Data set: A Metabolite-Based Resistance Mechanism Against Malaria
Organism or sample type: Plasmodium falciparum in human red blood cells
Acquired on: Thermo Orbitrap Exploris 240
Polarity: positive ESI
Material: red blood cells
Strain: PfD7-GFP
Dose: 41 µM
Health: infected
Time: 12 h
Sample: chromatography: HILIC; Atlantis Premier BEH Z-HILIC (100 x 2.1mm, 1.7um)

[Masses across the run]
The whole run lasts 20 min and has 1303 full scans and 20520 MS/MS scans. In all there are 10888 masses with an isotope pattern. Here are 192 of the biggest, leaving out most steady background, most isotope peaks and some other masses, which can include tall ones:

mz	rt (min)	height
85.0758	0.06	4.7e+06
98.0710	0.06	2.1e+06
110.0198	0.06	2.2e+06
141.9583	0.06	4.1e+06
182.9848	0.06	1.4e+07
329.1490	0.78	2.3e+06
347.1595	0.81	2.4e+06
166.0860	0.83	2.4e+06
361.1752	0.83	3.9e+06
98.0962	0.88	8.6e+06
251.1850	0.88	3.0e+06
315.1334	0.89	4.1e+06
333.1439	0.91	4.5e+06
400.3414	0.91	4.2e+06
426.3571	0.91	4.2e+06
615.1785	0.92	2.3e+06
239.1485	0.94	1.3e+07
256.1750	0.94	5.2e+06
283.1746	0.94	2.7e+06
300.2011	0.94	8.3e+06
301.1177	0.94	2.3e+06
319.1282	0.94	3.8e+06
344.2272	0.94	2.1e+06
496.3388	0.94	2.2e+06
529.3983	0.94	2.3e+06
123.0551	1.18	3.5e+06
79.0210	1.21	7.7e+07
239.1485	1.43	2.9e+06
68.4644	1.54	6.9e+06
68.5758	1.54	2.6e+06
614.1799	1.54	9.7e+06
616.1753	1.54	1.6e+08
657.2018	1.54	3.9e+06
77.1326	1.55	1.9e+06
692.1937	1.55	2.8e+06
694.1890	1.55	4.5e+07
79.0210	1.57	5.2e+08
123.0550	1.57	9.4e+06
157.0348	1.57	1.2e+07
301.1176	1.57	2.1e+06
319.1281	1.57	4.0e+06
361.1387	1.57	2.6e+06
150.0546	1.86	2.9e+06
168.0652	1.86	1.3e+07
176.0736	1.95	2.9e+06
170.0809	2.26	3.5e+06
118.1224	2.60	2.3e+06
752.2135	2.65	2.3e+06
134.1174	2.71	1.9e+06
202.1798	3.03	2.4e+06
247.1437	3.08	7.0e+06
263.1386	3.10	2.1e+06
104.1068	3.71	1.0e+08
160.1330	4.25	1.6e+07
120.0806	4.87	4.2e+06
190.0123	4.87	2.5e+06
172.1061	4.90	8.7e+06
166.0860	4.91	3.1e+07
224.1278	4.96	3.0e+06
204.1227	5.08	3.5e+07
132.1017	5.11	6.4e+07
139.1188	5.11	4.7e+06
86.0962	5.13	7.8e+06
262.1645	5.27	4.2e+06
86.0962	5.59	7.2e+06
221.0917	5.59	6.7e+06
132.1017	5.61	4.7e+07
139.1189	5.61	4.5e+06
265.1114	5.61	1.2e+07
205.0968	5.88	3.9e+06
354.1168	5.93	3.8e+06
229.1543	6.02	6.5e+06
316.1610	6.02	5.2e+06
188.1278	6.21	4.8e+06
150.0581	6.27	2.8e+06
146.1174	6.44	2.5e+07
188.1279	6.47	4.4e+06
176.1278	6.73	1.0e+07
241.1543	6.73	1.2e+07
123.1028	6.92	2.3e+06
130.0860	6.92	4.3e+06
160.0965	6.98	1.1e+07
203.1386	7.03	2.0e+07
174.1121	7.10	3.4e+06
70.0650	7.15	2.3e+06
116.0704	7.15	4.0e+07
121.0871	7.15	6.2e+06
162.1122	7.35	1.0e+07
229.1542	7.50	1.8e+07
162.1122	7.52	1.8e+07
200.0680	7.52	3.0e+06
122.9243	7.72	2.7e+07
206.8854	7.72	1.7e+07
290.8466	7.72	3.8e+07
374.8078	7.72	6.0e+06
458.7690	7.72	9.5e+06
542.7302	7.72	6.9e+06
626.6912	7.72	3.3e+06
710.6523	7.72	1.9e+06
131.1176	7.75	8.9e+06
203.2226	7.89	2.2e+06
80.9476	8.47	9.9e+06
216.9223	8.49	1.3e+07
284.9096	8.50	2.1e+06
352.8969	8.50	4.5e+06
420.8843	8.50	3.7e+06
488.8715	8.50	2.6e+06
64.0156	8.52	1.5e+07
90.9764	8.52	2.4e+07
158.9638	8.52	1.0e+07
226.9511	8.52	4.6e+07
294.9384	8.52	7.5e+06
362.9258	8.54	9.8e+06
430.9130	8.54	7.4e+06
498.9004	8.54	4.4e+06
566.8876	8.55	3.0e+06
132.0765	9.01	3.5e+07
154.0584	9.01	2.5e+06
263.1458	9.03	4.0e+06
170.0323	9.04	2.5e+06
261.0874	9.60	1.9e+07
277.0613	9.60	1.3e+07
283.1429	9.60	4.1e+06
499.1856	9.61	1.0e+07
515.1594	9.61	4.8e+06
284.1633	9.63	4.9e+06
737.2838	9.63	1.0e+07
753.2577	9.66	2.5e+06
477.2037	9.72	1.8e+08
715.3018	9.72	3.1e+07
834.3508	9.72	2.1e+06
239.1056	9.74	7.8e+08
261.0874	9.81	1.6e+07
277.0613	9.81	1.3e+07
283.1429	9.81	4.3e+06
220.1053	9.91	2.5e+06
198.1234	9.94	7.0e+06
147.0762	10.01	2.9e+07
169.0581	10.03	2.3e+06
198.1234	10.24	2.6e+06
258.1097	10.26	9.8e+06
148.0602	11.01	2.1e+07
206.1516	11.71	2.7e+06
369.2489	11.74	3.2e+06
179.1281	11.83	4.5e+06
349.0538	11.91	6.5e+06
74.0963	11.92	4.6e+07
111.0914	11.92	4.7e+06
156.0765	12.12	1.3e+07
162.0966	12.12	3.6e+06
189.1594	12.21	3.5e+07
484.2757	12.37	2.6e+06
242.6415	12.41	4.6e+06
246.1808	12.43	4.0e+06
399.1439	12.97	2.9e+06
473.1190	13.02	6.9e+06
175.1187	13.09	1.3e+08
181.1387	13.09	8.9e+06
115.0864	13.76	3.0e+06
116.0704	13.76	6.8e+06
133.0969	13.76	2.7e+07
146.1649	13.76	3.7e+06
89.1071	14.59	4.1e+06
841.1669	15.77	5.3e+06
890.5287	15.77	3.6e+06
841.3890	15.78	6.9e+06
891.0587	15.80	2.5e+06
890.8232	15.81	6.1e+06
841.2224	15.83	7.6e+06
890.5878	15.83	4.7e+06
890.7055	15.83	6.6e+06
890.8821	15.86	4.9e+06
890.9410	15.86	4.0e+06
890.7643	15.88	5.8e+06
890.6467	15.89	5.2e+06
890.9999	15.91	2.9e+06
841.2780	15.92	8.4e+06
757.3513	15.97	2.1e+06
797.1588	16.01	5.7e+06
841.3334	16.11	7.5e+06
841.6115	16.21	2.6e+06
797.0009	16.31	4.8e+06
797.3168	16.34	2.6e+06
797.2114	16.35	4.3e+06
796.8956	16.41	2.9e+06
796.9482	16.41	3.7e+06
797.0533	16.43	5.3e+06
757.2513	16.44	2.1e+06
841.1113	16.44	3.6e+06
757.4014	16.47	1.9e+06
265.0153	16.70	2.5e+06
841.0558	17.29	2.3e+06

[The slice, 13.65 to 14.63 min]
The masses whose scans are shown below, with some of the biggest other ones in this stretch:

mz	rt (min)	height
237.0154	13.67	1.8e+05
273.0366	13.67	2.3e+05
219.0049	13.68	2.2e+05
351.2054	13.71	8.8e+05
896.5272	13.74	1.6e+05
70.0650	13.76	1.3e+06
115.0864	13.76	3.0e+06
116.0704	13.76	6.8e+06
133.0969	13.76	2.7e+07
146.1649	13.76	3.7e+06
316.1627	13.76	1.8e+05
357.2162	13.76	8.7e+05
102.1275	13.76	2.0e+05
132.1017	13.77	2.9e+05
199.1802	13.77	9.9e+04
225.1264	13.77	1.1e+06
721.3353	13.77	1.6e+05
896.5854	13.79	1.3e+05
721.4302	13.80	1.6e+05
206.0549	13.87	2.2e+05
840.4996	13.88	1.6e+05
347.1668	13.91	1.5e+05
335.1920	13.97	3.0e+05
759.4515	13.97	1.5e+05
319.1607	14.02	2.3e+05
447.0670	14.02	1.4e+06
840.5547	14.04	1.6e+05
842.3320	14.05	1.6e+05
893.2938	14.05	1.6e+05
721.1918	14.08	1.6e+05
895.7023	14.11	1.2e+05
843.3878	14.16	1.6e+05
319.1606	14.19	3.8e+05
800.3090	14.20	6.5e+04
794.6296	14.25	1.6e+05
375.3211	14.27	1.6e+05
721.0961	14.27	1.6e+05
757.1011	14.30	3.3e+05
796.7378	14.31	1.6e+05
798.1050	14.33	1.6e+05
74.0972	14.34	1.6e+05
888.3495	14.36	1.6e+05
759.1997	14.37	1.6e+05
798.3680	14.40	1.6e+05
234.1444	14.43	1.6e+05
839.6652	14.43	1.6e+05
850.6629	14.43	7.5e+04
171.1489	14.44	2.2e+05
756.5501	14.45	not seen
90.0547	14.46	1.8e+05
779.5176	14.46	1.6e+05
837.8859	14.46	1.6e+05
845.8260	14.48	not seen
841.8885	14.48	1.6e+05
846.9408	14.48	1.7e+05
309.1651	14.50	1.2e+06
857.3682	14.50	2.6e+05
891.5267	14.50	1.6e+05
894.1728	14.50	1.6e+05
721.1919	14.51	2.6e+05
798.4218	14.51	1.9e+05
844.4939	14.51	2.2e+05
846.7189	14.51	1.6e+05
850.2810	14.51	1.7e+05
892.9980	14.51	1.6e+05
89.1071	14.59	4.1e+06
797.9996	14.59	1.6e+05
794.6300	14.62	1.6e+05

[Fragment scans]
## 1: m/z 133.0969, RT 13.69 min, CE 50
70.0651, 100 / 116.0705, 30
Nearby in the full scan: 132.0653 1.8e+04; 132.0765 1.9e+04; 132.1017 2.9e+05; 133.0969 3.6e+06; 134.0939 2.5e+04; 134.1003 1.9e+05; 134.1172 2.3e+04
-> Likely Ornithine, NCCCC(N)C(=O)O (C5H12N2O2, [M+H]+). Likely class: Carboxylic acids and derivatives.
Fragment ions: m/z 116.0705 C5H10NO2+ | m/z 70.0651 C4H8N+
Chance of each structure for C5H12N2O2 [M+H]+: 83% Ornithine, NCCCC(N)C(=O)O | 17% none of these

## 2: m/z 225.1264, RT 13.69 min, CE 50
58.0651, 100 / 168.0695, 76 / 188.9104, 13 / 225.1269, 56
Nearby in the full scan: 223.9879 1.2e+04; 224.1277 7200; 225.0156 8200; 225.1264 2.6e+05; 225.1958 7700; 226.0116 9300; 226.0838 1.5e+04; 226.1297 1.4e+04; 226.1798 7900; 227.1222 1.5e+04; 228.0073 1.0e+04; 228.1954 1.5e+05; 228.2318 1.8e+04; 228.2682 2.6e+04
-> C8H21N2O3S+; most likely C8H20N2O3S as [M+H]+. No structure assigned.
Fragment ions: m/z 225.1269 precursor | m/z 168.0695 C5H14NO3S+ | m/z 58.0651 C3H8N+

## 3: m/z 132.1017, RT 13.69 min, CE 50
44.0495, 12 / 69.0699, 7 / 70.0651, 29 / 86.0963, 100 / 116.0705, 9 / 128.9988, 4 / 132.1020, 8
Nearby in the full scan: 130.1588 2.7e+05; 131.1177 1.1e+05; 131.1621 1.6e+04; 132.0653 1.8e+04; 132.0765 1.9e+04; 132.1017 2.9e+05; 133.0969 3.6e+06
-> Tentatively Leucine, CC(C)CC(N)C(=O)O or a related isomer (C6H13NO2, [M+H]+). Likely class: Carboxylic acids and derivatives.
Fragment ions: m/z 132.1020 precursor | m/z 116.0705 C5H10NO2+ | m/z 86.0963 C5H12N+ | m/z 70.0651 C4H8N+ | m/z 69.0699 C5H9+ | m/z 44.0495 C2H6N+

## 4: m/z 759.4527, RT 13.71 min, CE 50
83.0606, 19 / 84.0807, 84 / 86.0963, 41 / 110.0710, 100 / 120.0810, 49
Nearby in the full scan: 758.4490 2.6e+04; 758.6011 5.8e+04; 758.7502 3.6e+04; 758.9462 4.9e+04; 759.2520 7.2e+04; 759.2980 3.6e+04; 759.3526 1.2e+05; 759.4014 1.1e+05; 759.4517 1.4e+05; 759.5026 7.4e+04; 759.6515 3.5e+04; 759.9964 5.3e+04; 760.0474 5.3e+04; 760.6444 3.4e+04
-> Small ions: 120.0810 C8H10N+, 110.0710 C5H8N3+, 86.0963 C5H12N+, 84.0807 C5H10N+, 83.0606 C4H7N2+. Formula candidates: C40H63N4O10+, score 0.09. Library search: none. The spectrum may be mixed.

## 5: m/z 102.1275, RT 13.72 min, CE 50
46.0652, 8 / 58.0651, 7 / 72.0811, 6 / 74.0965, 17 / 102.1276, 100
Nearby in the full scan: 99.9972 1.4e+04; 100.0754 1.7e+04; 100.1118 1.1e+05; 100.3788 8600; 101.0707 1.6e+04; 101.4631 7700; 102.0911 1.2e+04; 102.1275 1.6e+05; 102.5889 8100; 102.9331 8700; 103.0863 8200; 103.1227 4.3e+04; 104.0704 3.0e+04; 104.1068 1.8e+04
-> C6H16N+; most likely C6H15N as [M+H]+. No structure assigned. Likely class: Organonitrogen compounds.
Fragment ions: m/z 102.1276 precursor | m/z 74.0965 C4H12N+ | m/z 72.0811 C4H10N+ | m/z 58.0651 C3H8N+ | m/z 46.0652 C2H8N+
Chance of each structure for C6H15N [M+H]+: 49% Triethylamine, CCN(CC)CC | 51% none of these

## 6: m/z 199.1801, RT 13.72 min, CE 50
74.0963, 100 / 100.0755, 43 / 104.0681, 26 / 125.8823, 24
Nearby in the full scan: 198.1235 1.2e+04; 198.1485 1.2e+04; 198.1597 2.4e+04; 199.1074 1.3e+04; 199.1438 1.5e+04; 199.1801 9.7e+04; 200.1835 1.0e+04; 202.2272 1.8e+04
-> C11H23N2O+; most likely C11H22N2O as [M+H]+. No structure assigned. Likely class: Organic carbonic acids and derivatives.
Fragment ions: m/z 100.0755 C5H10NO+ | m/z 74.0963 C4H12N+
Chance of each structure for C11H22N2O [M+H]+: 37% 3-cyclohexyl-1,1-diethylurea, CCN(CC)C(=O)NC1CCCCC1 | 63% none of these

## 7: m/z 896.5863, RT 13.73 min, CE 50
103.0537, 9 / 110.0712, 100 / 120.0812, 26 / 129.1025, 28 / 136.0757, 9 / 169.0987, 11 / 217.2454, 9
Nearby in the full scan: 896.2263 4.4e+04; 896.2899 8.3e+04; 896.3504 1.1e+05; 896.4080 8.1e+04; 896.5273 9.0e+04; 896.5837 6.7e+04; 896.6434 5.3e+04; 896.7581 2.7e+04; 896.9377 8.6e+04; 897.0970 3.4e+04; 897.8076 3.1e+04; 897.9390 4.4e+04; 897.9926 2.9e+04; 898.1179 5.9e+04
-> Small ions: 136.0757 C8H10NO+, 129.1025 C6H13N2O+, 110.0712 C5H8N3+, 103.0537 C8H7+. Formula: undetermined. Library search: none. The spectrum may be mixed.

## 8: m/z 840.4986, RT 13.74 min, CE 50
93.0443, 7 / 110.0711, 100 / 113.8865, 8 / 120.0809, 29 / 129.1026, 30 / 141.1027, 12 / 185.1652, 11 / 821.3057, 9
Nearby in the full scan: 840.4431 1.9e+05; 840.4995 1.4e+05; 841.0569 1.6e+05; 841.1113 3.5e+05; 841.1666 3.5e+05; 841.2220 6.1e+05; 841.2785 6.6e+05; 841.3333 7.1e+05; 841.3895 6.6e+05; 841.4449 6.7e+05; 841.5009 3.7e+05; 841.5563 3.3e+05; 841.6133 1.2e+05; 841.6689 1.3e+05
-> Small ions: 120.0809 C8H10N+, 110.0711 C5H8N3+, 93.0443 C5H5N2+. Formula: undetermined. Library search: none. The spectrum may be mixed.

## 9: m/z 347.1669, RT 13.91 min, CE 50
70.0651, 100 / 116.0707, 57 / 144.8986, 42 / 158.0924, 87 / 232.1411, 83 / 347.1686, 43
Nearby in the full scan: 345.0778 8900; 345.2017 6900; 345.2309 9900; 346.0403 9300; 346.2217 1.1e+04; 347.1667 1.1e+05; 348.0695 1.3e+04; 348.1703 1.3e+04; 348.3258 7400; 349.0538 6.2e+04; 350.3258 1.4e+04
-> C12H23N6O6+; most likely C12H22N6O6 as [M+H]+. No structure assigned. Likely class: Polypeptides.
Fragment ions: m/z 347.1686 precursor | m/z 232.1411 C8H18N5O3+ | m/z 158.0924 C6H12N3O2+ | m/z 116.0707 C5H10NO2+ | m/z 70.0651 C4H8N+
Chance of each structure for C12H22N6O6 [M+H]+: 21% Asp-Gly-Arg, NC(N)=NCCCC(NC(=O)CNC(=O)C(N)CC(=O)O)C(=O)O | 79% none of these

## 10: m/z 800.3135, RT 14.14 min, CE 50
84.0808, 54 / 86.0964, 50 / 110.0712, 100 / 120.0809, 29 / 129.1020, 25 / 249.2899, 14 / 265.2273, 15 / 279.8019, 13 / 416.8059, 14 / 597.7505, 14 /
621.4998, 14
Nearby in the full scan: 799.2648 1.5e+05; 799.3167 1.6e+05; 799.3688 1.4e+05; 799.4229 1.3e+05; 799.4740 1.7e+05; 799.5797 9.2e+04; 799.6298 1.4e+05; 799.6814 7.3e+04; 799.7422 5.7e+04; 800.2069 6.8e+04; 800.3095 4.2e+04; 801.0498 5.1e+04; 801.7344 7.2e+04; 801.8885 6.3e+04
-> Small ions: 129.1020 C6H13N2O+, 120.0809 C8H10N+, 110.0712 C5H8N3+, 86.0964 C5H12N+, 84.0808 C5H10N+. Formula: undetermined. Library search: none. The spectrum may be mixed.

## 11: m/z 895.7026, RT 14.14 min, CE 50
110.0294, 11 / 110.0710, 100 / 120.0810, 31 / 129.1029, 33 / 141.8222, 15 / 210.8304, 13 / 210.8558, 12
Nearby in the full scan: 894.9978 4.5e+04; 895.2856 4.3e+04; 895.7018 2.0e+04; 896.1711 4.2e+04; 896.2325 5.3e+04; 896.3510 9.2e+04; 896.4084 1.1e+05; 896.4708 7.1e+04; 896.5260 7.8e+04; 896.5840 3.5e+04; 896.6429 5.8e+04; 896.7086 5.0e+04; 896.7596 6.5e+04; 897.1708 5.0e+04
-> Small ions: 120.0810 C8H10N+, 110.0710 C5H8N3+. Formula: undetermined. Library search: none. The spectrum may be mixed.

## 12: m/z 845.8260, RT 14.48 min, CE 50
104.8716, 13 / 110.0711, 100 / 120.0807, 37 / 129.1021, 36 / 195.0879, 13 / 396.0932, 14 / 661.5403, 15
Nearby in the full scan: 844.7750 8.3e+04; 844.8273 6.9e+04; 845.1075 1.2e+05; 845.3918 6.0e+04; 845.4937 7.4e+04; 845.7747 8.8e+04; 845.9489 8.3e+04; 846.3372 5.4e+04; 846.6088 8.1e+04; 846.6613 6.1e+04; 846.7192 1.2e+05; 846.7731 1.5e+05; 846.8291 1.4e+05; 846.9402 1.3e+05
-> Small ions: 129.1021 C6H13N2O+, 120.0807 C8H10N+, 110.0711 C5H8N3+. Formula: undetermined. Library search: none.

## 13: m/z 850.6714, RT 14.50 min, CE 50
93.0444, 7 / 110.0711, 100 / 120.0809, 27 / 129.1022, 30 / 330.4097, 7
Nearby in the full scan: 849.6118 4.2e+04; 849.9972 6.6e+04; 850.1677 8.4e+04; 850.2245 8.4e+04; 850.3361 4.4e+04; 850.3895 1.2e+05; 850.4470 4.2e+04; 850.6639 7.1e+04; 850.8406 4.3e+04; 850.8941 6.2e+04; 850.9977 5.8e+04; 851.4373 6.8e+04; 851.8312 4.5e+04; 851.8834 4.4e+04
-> Small ions: 129.1022 C6H13N2O+, 120.0809 C8H10N+, 110.0711 C5H8N3+, 93.0444 C5H5N2+. Formula: undetermined. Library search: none. The spectrum may be mixed.

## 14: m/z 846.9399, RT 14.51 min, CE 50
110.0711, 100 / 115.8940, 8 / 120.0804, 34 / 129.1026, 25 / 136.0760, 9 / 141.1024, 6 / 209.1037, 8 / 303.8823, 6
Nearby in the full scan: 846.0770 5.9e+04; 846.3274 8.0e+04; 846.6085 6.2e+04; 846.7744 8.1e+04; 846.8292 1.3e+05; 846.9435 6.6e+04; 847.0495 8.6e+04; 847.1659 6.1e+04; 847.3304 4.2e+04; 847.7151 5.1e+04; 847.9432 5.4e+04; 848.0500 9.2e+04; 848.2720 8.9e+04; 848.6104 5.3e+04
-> Small ions: 141.1024 C7H13N2O+, 136.0760 C8H10NO+, 129.1026 C6H13N2O+, 120.0804 C8H10N+, 110.0711 C5H8N3+. Formula: undetermined. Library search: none. The spectrum may be mixed.

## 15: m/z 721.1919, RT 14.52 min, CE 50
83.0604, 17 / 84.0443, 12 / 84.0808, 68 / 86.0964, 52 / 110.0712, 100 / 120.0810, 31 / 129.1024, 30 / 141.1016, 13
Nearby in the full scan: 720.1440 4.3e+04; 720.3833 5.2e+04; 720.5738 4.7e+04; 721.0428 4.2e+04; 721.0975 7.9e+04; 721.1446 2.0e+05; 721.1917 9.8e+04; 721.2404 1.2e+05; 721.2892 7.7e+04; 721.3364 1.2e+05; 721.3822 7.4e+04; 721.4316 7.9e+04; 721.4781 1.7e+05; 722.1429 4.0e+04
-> Small ions: 129.1024 C6H13N2O+, 120.0810 C8H10N+, 110.0712 C5H8N3+, 86.0964 C5H12N+, 84.0808 C5H10N+, 84.0443 C4H6NO+, 83.0604 C4H7N2+. Formula: undetermined. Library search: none. The spectrum may be mixed.

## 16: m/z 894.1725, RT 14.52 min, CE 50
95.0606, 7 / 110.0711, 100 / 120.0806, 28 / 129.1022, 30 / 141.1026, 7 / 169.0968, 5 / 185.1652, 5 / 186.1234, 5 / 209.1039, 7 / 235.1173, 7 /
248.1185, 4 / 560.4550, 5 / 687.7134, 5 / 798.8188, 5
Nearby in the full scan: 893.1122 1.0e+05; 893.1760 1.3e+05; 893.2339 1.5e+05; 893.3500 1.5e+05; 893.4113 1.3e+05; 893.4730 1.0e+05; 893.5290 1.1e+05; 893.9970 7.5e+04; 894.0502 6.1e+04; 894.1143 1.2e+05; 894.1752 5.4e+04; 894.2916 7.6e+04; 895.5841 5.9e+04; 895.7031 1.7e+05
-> Small ions: 169.0968 C8H13N2O2+, 129.1022 C6H13N2O+, 120.0806 C8H10N+, 110.0711 C5H8N3+, 95.0606 C5H7N2+. Formula: undetermined. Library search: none. The spectrum may be mixed.

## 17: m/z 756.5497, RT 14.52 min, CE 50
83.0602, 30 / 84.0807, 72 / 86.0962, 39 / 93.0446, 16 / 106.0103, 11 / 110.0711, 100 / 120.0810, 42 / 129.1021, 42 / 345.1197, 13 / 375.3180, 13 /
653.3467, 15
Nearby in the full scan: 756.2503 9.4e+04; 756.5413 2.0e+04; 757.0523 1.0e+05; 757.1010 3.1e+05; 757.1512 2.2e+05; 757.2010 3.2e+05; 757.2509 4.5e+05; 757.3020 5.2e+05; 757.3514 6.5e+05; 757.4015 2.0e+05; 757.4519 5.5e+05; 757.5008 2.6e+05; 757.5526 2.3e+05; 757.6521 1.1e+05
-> Small ions: 129.1021 C6H13N2O+, 120.0810 C8H10N+, 110.0711 C5H8N3+, 93.0446 C5H5N2+, 86.0962 C5H12N+, 84.0807 C5H10N+, 83.0602 C4H7N2+. Formula: undetermined. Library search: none.

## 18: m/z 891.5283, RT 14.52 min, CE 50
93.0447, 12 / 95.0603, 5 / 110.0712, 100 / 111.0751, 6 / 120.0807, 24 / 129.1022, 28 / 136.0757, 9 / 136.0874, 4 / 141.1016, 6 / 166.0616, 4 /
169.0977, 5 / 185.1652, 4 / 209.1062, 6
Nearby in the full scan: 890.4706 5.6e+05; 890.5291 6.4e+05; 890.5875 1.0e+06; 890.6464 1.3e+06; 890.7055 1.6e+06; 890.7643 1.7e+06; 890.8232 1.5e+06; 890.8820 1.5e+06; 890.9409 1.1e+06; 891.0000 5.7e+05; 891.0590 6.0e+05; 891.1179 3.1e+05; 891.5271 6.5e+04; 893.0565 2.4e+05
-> Small ions: 136.0757 C8H10NO+, 129.1022 C6H13N2O+, 120.0807 C8H10N+, 110.0712 C5H8N3+, 95.0603 C5H7N2+, 93.0447 C5H5N2+. Formula: undetermined. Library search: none. The spectrum may be mixed.

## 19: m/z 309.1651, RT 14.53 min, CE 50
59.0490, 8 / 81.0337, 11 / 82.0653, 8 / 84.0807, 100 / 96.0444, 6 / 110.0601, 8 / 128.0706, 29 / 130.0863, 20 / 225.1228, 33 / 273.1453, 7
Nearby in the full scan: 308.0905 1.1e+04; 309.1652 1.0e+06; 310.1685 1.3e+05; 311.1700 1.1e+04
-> C12H24N2O7, [M+H]+: fructosyl-lysine or an isomer (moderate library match). NC(CCCCNCC(=O)C(O)C(O)C(O)CO)C(=O)O.
Fragment ions: m/z 225.1228 C11H17N2O3+ | m/z 130.0863 C6H12NO2+ | m/z 128.0706 C6H10NO2+ | m/z 110.0601 C6H8NO+ | m/z 96.0444 C5H6NO+ | m/z 84.0807 C5H10N+ | m/z 82.0653 C5H8N+ | m/z 81.0337 C5H5O+

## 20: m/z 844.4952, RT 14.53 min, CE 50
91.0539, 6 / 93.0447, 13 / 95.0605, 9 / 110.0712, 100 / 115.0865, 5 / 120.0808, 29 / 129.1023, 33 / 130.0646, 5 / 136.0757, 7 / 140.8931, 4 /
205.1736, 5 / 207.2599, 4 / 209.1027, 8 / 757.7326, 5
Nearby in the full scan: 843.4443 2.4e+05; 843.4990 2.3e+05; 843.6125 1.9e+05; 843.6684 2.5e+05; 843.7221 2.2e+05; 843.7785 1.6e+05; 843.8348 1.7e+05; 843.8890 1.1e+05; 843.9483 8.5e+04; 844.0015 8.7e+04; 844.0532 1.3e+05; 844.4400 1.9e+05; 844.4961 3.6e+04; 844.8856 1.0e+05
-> Small ions: 136.0757 C8H10NO+, 130.0646 C9H8N+, 129.1023 C6H13N2O+, 120.0808 C8H10N+, 110.0712 C5H8N3+, 95.0605 C5H7N2+, 93.0447 C5H5N2+, 91.0539 C7H7+. Formula: undetermined. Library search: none. The spectrum may be mixed.

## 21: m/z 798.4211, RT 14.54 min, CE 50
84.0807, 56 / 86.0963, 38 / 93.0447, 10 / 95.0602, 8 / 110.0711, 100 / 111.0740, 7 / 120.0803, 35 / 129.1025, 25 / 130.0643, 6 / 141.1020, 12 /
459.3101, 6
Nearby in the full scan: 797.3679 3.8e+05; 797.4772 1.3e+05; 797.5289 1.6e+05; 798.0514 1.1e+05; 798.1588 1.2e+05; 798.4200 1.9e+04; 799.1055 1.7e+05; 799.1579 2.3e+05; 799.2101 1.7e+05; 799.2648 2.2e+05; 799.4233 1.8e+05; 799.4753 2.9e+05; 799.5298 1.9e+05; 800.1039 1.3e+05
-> Small ions: 141.1020 C7H13N2O+, 129.1025 C6H13N2O+, 120.0803 C8H10N+, 110.0711 C5H8N3+, 95.0602 C5H7N2+, 93.0447 C5H5N2+, 86.0963 C5H12N+, 84.0807 C5H10N+. Formula: undetermined. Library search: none. The spectrum may be mixed.

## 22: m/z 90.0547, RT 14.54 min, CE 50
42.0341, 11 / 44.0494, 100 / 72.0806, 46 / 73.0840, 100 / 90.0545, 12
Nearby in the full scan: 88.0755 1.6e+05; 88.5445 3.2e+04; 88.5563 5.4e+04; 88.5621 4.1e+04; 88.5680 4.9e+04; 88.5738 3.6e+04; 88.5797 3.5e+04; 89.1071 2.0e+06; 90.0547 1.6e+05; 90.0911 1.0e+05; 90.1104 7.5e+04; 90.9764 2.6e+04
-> C3H8NO2+; most likely C3H7NO2 as [M+H]+. No structure assigned. The spectrum may be mixed.

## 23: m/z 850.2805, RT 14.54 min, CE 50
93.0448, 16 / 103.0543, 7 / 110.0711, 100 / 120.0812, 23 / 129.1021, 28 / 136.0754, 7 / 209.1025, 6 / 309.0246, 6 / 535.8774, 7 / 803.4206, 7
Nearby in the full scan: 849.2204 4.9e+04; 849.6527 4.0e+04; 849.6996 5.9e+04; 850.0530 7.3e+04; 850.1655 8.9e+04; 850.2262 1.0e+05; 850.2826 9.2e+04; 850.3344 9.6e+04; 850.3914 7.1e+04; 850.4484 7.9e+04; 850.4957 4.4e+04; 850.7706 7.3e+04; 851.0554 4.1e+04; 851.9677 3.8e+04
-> Small ions: 136.0754 C8H10NO+, 129.1021 C6H13N2O+, 110.0711 C5H8N3+, 103.0543 C8H7+, 93.0448 C5H5N2+. Formula: undetermined. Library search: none. The spectrum may be mixed.

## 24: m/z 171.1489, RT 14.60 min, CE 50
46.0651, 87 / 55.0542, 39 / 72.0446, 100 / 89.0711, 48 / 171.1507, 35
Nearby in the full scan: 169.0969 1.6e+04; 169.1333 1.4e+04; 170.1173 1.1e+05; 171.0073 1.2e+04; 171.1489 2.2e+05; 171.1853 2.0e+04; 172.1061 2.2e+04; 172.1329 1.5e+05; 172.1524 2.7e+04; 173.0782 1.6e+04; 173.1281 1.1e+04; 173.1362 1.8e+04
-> C9H19N2O+; most likely C9H18N2O as [M+H]+. No structure assigned.
Fragment ions: m/z 171.1507 precursor | m/z 89.0711 C3H9N2O+ | m/z 72.0446 C3H6NO+ | m/z 55.0542 C4H7+ | m/z 46.0651 C2H8N+
Chance of each structure for C9H18N2O [M+H]+: 31% 3-Cyclohexyl-1,1-dimethylurea, CN(C)C(=O)NC1CCCCC1 | 69% none of these

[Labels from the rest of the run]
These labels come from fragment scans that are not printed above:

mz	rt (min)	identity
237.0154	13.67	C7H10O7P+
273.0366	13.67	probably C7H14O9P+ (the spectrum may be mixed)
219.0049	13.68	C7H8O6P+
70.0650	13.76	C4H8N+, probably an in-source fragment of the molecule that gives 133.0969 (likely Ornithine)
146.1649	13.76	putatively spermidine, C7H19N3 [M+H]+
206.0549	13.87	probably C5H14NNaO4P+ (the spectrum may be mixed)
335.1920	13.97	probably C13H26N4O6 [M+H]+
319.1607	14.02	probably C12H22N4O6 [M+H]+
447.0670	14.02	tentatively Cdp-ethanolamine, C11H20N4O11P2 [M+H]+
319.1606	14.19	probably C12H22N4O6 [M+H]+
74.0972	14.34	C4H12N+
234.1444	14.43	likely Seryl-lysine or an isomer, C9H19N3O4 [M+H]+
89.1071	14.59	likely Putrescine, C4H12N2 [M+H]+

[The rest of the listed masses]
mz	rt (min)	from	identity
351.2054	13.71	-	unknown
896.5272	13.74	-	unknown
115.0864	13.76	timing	probably [M+H-H2O]+ of the molecule that gives 133.0969 (likely Ornithine)
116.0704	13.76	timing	probably [M+H-NH3]+ of the molecule that gives 133.0969 (likely Ornithine)
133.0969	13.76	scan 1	likely Ornithine, C5H12N2O2 [M+H]+
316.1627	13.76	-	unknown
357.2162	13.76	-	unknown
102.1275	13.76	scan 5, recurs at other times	probably C6H15N [M+H]+ (perhaps background, or a peak's tail)
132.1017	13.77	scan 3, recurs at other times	tentatively Leucine or an isomer, C6H13NO2 [M+H]+ (perhaps background, or a peak's tail)
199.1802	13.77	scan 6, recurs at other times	probably C11H22N2O [M+H]+ (perhaps background, or a peak's tail)
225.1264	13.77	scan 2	probably C8H20N2O3S [M+H]+
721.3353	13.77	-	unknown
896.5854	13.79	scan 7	unknown
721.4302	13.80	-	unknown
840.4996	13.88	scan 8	unknown
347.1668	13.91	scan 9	probably C12H22N6O6 [M+H]+
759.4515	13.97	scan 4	unknown
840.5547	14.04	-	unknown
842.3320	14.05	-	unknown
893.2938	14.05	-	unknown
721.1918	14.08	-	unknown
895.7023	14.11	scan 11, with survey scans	probably an isotope peak of 893.7024
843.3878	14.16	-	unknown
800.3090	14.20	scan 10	unknown
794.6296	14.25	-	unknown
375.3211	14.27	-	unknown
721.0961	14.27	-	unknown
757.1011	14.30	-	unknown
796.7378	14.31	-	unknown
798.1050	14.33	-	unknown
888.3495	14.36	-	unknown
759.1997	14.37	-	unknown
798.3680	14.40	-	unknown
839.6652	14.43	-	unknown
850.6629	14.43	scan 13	unknown
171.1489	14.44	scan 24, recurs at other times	probably C9H18N2O [M+H]+ (perhaps background, or a peak's tail)
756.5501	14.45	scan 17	unknown
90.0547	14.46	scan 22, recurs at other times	probably C3H7NO2 [M+H]+ (the spectrum may be mixed) (perhaps background, or a peak's tail)
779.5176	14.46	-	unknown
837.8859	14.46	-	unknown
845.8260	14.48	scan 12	unknown
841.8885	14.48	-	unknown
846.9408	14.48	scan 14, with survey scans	probably an isotope peak of 846.6083
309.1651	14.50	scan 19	tentatively fructosyl-lysine or an isomer, C12H24N2O7 [M+H]+
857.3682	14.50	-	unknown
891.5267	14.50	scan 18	unknown
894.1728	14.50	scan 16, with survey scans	probably an isotope peak of 893.1766
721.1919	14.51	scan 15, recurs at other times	unknown (perhaps background, or a peak's tail)
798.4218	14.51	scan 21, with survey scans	probably an isotope peak of 796.4227
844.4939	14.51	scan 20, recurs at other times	unknown (perhaps background, or a peak's tail)
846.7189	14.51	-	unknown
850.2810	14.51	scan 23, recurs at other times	unknown (perhaps background, or a peak's tail)
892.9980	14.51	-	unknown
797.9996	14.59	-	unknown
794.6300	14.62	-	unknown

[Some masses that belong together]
- At 13.76 min, 4 masses probably come from one molecule, likely Ornithine (C5H12N2O2): 133.0969 [M+H]+, 115.0864 [M+H-H2O]+, 116.0704 [M+H-NH3]+ and 70.0650 fragment.